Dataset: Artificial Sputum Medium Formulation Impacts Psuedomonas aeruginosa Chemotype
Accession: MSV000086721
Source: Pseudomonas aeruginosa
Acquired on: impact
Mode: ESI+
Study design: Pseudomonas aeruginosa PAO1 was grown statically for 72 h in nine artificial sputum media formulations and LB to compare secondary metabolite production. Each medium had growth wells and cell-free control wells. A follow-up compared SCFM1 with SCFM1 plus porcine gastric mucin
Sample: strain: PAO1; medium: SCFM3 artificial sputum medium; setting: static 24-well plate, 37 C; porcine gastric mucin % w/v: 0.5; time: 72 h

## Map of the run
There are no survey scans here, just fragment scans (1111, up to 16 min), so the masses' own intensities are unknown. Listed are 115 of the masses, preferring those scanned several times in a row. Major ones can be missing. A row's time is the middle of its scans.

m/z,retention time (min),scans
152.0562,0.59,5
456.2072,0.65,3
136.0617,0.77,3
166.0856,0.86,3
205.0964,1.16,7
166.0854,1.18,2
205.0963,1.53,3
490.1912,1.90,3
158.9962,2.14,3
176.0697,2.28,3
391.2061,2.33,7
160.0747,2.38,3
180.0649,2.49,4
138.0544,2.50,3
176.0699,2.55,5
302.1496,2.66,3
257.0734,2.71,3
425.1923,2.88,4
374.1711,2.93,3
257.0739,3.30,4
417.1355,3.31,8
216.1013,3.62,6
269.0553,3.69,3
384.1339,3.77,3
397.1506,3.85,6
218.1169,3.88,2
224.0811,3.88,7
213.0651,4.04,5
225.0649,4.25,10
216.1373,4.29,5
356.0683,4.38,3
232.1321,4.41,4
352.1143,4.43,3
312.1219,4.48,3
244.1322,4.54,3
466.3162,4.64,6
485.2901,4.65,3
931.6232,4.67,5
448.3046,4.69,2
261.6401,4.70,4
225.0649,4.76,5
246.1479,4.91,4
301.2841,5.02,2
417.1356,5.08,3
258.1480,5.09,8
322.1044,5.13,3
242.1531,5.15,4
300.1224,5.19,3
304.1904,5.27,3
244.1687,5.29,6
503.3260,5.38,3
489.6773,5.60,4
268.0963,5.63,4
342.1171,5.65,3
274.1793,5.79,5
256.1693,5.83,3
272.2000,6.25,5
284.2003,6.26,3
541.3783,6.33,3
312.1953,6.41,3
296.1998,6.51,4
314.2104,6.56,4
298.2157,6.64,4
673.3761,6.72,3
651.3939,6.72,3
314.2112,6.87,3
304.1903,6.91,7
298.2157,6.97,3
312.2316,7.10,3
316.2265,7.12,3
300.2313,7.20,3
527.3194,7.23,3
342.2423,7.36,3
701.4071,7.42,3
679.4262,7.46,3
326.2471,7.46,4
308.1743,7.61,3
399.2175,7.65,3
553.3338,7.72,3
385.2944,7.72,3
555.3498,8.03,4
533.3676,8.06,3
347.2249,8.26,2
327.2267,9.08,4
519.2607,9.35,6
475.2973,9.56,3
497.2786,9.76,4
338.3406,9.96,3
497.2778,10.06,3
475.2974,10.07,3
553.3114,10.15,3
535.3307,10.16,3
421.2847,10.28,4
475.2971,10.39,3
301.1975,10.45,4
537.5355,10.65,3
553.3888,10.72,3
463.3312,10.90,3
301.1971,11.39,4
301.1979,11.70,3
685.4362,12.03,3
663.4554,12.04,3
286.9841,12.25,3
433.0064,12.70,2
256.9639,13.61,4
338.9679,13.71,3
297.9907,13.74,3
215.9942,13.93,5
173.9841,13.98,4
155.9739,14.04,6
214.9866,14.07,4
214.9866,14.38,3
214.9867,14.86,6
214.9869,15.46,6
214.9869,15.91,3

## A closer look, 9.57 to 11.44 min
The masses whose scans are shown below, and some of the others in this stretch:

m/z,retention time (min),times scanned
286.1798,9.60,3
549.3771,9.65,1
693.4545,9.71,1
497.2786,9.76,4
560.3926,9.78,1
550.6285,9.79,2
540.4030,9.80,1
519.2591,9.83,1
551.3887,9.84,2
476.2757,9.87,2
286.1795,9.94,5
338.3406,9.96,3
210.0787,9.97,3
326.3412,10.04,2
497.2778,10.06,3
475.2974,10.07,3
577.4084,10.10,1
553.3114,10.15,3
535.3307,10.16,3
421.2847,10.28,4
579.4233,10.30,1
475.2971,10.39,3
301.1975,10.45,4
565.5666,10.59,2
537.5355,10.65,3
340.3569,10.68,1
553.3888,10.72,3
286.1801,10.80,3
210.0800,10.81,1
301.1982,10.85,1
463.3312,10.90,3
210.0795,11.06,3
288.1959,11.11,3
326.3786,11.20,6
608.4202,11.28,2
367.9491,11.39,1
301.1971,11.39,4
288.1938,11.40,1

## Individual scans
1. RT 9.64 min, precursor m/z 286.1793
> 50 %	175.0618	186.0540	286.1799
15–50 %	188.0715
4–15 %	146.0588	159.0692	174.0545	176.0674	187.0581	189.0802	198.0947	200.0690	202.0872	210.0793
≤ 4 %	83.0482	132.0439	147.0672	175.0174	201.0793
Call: Ion C18H24NO2+, likely [M+H]+ of C18H23NO2; structure open. This scan alone may not settle the call.
Structure candidates for C18H23NO2 [M+H]+, most likely first: 1-hydroxy-2-(non-1-en-1-yl)quinolin-4-one, CCCCCCCC=Cc1cc(=O)c2ccccc2n1O: 0.28; CCCCCCCC=Cc1[nH]c2ccccc2c(=O)c1O (in silico): 0.11; other: 0.61
Peak assignments: 286.1799 precursor; 186.0540 C11H8NO2+; 175.0618 C10H9NO2+•; 174.0545 C10H8NO2+; 132.0439 C8H6NO+; 83.0482 C5H7O+

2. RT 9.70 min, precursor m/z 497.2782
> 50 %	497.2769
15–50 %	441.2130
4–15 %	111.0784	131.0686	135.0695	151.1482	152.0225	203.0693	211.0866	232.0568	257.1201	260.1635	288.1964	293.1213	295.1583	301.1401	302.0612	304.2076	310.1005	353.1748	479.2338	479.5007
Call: Best ion formula, uncertain: C24H41N4O5S+. This scan alone may not settle the call.
Peak assignments: 497.2769 precursor; 353.1748 C17H27N3O3S+•; 304.2076 C19H30NS+; 293.1213 C16H21O3S+; 288.1964 C18H26NO2+; 260.1635 C16H22NO2+; 257.1201 C13H21O3S+; 203.0693 C12H11O3+; 151.1482 C11H19+

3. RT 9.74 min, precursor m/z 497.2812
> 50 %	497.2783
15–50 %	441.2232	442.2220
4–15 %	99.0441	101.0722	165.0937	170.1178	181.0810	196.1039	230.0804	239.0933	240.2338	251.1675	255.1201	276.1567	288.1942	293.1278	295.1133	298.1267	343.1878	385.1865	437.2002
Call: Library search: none. No confident formula. Low-mass fragments fit 170.1178 C9H16NO2+, 99.0441 C5H7O2+.

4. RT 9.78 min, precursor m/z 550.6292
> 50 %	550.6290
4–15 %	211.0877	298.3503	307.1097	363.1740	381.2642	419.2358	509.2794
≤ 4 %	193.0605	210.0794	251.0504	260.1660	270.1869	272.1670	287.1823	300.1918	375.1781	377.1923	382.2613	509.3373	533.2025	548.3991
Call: Best ion formula, uncertain: C38H80N+. This scan alone may not settle the call.

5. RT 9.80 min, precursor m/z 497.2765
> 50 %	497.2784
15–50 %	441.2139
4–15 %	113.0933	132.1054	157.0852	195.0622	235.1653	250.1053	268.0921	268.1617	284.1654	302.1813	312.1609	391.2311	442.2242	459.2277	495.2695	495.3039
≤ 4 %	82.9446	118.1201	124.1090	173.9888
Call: Tentatively Cc1c(C)c(S(=O)(=O)NC(N)=NCCCC(N)C(=O)OC(C)(C)C)c(C)c2c1OC(C)(C)CC2 (C24H40N4O5S, [M+H]+). This scan alone may not settle the call.
Structure candidates for C24H40N4O5S [M+H]+, most likely first: Cc1c(C)c(S(=O)(=O)NC(N)=NCCCC(N)C(=O)OC(C)(C)C)c(C)c2c1OC(C)(C)CC2: 0.60; other: 0.40
Peak assignments: 497.2784 precursor; 442.2242 C20H34N4O5S+•; 441.2139 C20H33N4O5S+ (loss of C4H8); 302.1813 C18H26N2S+•; 284.1654 C18H22NO2+; 268.0921 C11H14N3O5+; 250.1053 C11H14N4O3+•; 235.1653 C10H23N2O4+; 157.0852 C8H13O3+

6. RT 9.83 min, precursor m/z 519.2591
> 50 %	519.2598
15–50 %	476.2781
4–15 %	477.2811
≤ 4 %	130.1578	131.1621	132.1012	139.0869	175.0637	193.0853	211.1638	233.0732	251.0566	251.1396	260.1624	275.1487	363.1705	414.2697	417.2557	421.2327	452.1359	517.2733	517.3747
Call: Appears at about the same time as scan 5, and together they fit one molecule, C24H40N4O5S, as [M+H]+ there and [M+Na]+ here. The ion is then C24H40N4NaO5S+.

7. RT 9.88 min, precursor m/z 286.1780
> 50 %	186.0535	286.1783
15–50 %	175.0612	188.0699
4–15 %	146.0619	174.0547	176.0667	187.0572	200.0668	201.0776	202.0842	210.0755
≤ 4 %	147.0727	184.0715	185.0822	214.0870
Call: Best ion formula, uncertain: C18H24NO2+. This scan alone may not settle the call.

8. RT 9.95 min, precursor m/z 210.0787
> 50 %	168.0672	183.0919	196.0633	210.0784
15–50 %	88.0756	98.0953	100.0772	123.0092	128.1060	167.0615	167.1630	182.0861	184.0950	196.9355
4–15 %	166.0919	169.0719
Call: Ion formula C7H16NO4S+; adduct and structure open. This scan alone may not settle the call. Much of the strong signal is not assigned to this ion.

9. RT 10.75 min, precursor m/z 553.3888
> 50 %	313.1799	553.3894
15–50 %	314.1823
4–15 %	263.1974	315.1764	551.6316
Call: Ion C30H58NaO5S+, likely [M+Na]+ of C30H58O5S; structure open.
Structure candidates for C30H58O5S [M+Na]+, most likely first: Didodecyl 3,3'-sulphinylbispropionate, CCCCCCCCCCCCOC(=O)CC[S+]([O-])CCC(=O)OCCCCCCCCCCCC: 0.37; other: 0.63
Peak assignments: 553.3894 precursor; 313.1799 C15H30NaO3S+; 263.1974 C15H28NaO2+

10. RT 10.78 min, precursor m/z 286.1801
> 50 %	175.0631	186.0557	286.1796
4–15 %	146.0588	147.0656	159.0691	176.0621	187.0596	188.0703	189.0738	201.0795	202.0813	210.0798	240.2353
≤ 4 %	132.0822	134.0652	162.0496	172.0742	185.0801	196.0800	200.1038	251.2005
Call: Ion formula C18H24NO2+; adduct and structure open. This scan alone may not settle the call.

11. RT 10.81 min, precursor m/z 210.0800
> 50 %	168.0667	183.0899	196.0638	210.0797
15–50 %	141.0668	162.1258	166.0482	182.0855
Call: Best ion formula, uncertain: C7H16NO4S+. This scan alone may not settle the call. Much of the strong signal is not assigned to this ion.

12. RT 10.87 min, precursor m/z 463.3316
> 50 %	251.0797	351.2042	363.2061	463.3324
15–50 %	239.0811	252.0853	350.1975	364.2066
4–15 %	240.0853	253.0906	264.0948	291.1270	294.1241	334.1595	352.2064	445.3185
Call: Ion formula C30H43N2O2+; adduct and structure open. This scan alone may not settle the call.

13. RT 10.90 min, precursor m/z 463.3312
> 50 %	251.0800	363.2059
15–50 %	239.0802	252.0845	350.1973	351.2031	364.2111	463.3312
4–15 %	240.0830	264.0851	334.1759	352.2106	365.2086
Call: Ion C30H43N2O2+, likely [M+H]+ of C30H42N2O2; structure open. This scan alone may not settle the call.
Structure candidates for C30H42N2O2 [M+H]+, most likely first: 1,4-bis(2-ethylhexylamino)anthracene-9,10-dione, CCCCC(CC)CNc1ccc(NCC(CC)CCCC)c2c1C(=O)c1ccccc1C2=O: 0.13; 1,4-bis(octylamino)anthracene-9,10-dione, CCCCCCCCNc1ccc(NCCCCCCCC)c2c1C(=O)c1ccccc1C2=O: 0.11; other: 0.76
Peak assignments: 463.3312 precursor; 363.2059 C23H27N2O2+; 350.1973 C22H26N2O2+•; 251.0800 C15H11N2O2+; 239.0802 C14H11N2O2+

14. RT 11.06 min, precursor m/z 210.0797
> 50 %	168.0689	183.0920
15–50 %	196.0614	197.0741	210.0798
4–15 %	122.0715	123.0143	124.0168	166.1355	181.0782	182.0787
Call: Best ion formula, uncertain: C7H16NO4S+. The call may need more than this one scan.

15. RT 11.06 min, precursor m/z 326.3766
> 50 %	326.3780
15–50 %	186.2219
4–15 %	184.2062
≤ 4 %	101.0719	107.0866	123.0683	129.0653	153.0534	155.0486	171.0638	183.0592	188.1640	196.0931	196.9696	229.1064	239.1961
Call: Likely Didecyl-dimethylammonium, CCCCCCCCCC[N+](C)(C)CCCCCCCCCC or a close isomer (C22H48N, [M]+).
Structure candidates for C22H48N [M]+, most likely first: Didecyl-dimethylammonium, CCCCCCCCCC[N+](C)(C)CCCCCCCCCC: 0.34; other: 0.66
Peak assignments: 326.3780 precursor; 186.2219 C12H28N+; 184.2062 C12H26N+

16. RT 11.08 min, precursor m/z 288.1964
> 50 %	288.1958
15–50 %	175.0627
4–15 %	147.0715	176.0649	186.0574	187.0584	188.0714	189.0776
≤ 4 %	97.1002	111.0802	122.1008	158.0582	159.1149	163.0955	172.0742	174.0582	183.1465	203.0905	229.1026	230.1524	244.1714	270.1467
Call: Ion formula C18H26NO2+; adduct and structure open. This scan alone may not settle the call.

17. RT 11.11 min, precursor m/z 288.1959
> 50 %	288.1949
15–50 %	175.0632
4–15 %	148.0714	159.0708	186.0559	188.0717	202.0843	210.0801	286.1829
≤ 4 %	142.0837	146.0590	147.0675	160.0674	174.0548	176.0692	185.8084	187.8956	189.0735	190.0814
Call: Ion formula C18H26NO2+; adduct and structure open. This scan alone may not settle the call.

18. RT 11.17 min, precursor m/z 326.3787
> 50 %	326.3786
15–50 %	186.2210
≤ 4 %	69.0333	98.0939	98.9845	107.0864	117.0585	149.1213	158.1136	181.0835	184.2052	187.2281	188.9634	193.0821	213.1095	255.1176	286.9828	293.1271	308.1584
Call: Likely Didecyl-dimethylammonium, CCCCCCCCCC[N+](C)(C)CCCCCCCCCC or a close isomer (C22H48N, [M]+). This scan alone may not settle the call.
Peak assignments: 326.3786 precursor; 186.2210 C12H28N+; 184.2052 C12H26N+

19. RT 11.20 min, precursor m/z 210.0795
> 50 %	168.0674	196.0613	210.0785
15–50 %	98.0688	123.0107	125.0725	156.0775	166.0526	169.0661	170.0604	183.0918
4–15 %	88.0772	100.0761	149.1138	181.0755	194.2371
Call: Best ion formula, uncertain: C7H16NO4S+. The call may need more than this one scan.

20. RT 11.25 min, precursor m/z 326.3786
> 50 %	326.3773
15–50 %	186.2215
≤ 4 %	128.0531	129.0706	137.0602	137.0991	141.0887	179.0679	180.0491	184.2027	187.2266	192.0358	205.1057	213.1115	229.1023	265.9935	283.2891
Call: Likely Didecyl-dimethylammonium, CCCCCCCCCC[N+](C)(C)CCCCCCCCCC or a close isomer (C22H48N, [M]+). Likely class: Organonitrogen compounds. This scan alone may not settle the call.
Peak assignments: 326.3773 precursor; 186.2215 C12H28N+

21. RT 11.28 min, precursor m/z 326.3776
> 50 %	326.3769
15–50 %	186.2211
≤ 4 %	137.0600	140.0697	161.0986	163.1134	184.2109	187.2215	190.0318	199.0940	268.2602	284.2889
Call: Tentatively Didecyl-dimethylammonium, CCCCCCCCCC[N+](C)(C)CCCCCCCCCC or a related isomer (C22H48N, [M]+). Likely class: Organonitrogen compounds.
Peak assignments: 326.3769 precursor; 186.2211 C12H28N+

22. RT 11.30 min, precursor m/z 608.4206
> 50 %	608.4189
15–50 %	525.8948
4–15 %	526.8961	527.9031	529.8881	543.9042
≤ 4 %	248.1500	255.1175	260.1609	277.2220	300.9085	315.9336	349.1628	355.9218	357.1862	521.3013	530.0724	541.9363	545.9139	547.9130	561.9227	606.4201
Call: Best ion formula, uncertain: C36H60NNaO3P+. Another ion of the same compound would help confirm this.

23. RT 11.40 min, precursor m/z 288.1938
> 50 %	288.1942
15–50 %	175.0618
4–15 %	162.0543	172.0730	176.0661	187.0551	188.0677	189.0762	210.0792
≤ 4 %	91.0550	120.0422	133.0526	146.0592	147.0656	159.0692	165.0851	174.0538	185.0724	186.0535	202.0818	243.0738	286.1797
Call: Ion formula C18H26NO2+; adduct and structure open. This scan alone may not settle the call.
Peak assignments: 288.1942 precursor; 175.0618 C10H9NO2+•; 174.0538 C10H8NO2+; 162.0543 C9H8NO2+; 146.0592 C9H8NO+; 91.0550 C7H7+

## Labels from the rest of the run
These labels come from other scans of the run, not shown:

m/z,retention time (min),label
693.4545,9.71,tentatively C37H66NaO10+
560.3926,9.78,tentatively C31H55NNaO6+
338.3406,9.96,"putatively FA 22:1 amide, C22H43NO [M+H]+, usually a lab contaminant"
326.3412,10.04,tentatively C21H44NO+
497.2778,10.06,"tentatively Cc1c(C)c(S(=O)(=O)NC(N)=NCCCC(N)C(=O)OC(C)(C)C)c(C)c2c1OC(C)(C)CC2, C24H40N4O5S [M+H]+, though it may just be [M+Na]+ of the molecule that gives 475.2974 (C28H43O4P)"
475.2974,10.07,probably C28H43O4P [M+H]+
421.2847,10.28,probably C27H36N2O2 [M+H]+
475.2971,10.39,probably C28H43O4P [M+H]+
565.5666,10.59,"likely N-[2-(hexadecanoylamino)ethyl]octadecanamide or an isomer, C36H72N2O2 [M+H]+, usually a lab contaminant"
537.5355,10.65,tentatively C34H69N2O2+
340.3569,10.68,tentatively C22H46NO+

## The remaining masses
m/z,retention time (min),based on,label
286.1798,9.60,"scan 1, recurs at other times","probably C18H23NO2 [M+H]+ (perhaps background, or a peak's tail)"
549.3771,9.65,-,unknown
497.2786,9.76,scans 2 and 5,"tentatively Cc1c(C)c(S(=O)(=O)NC(N)=NCCCC(N)C(=O)OC(C)(C)C)c(C)c2c1OC(C)(C)CC2, C24H40N4O5S [M+H]+"
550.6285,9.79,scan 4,tentatively C38H80N+
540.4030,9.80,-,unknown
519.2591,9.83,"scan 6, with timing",probably [M+Na]+ of the molecule that gives 497.2786 (C24H40N4O5S)
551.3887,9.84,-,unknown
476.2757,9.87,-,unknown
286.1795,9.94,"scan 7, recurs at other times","tentatively C18H24NO2+ (perhaps background, or a peak's tail)"
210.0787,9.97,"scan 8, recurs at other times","probably C7H16NO4S+ (the spectrum may be mixed) (perhaps background, or a peak's tail)"
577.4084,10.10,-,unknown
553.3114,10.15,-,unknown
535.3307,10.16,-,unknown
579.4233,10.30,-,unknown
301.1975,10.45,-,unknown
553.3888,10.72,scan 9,probably C30H58O5S [M+Na]+
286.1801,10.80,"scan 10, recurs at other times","probably C18H24NO2+ (perhaps background, or a peak's tail)"
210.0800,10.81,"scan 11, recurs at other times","tentatively C7H16NO4S+ (the spectrum may be mixed) (perhaps background, or a peak's tail)"
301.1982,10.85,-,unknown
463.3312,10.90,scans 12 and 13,probably C30H42N2O2 [M+H]+
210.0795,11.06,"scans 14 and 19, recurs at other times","tentatively C7H16NO4S+ (perhaps background, or a peak's tail)"
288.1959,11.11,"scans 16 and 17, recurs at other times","probably C18H26NO2+ (perhaps background, or a peak's tail)"
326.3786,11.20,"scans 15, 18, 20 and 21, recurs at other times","likely Didecyl-dimethylammonium or an isomer, C22H48N [M]+, usually a lab contaminant (perhaps background, or a peak's tail)"
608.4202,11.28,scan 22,tentatively C36H60NNaO3P+
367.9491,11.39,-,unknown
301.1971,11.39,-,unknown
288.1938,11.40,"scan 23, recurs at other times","probably C18H26NO2+ (perhaps background, or a peak's tail)"

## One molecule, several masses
- At 9.76 min, 2 masses probably come from one molecule, tentatively Cc1c(C)c(S(=O)(=O)NC(N)=NCCCC(N)C(=O)OC(C)(C)C)c(C)c2c1OC(C)(C)CC2 (C24H40N4O5S): 497.2786 [M+H]+ and 519.2591 [M+Na]+.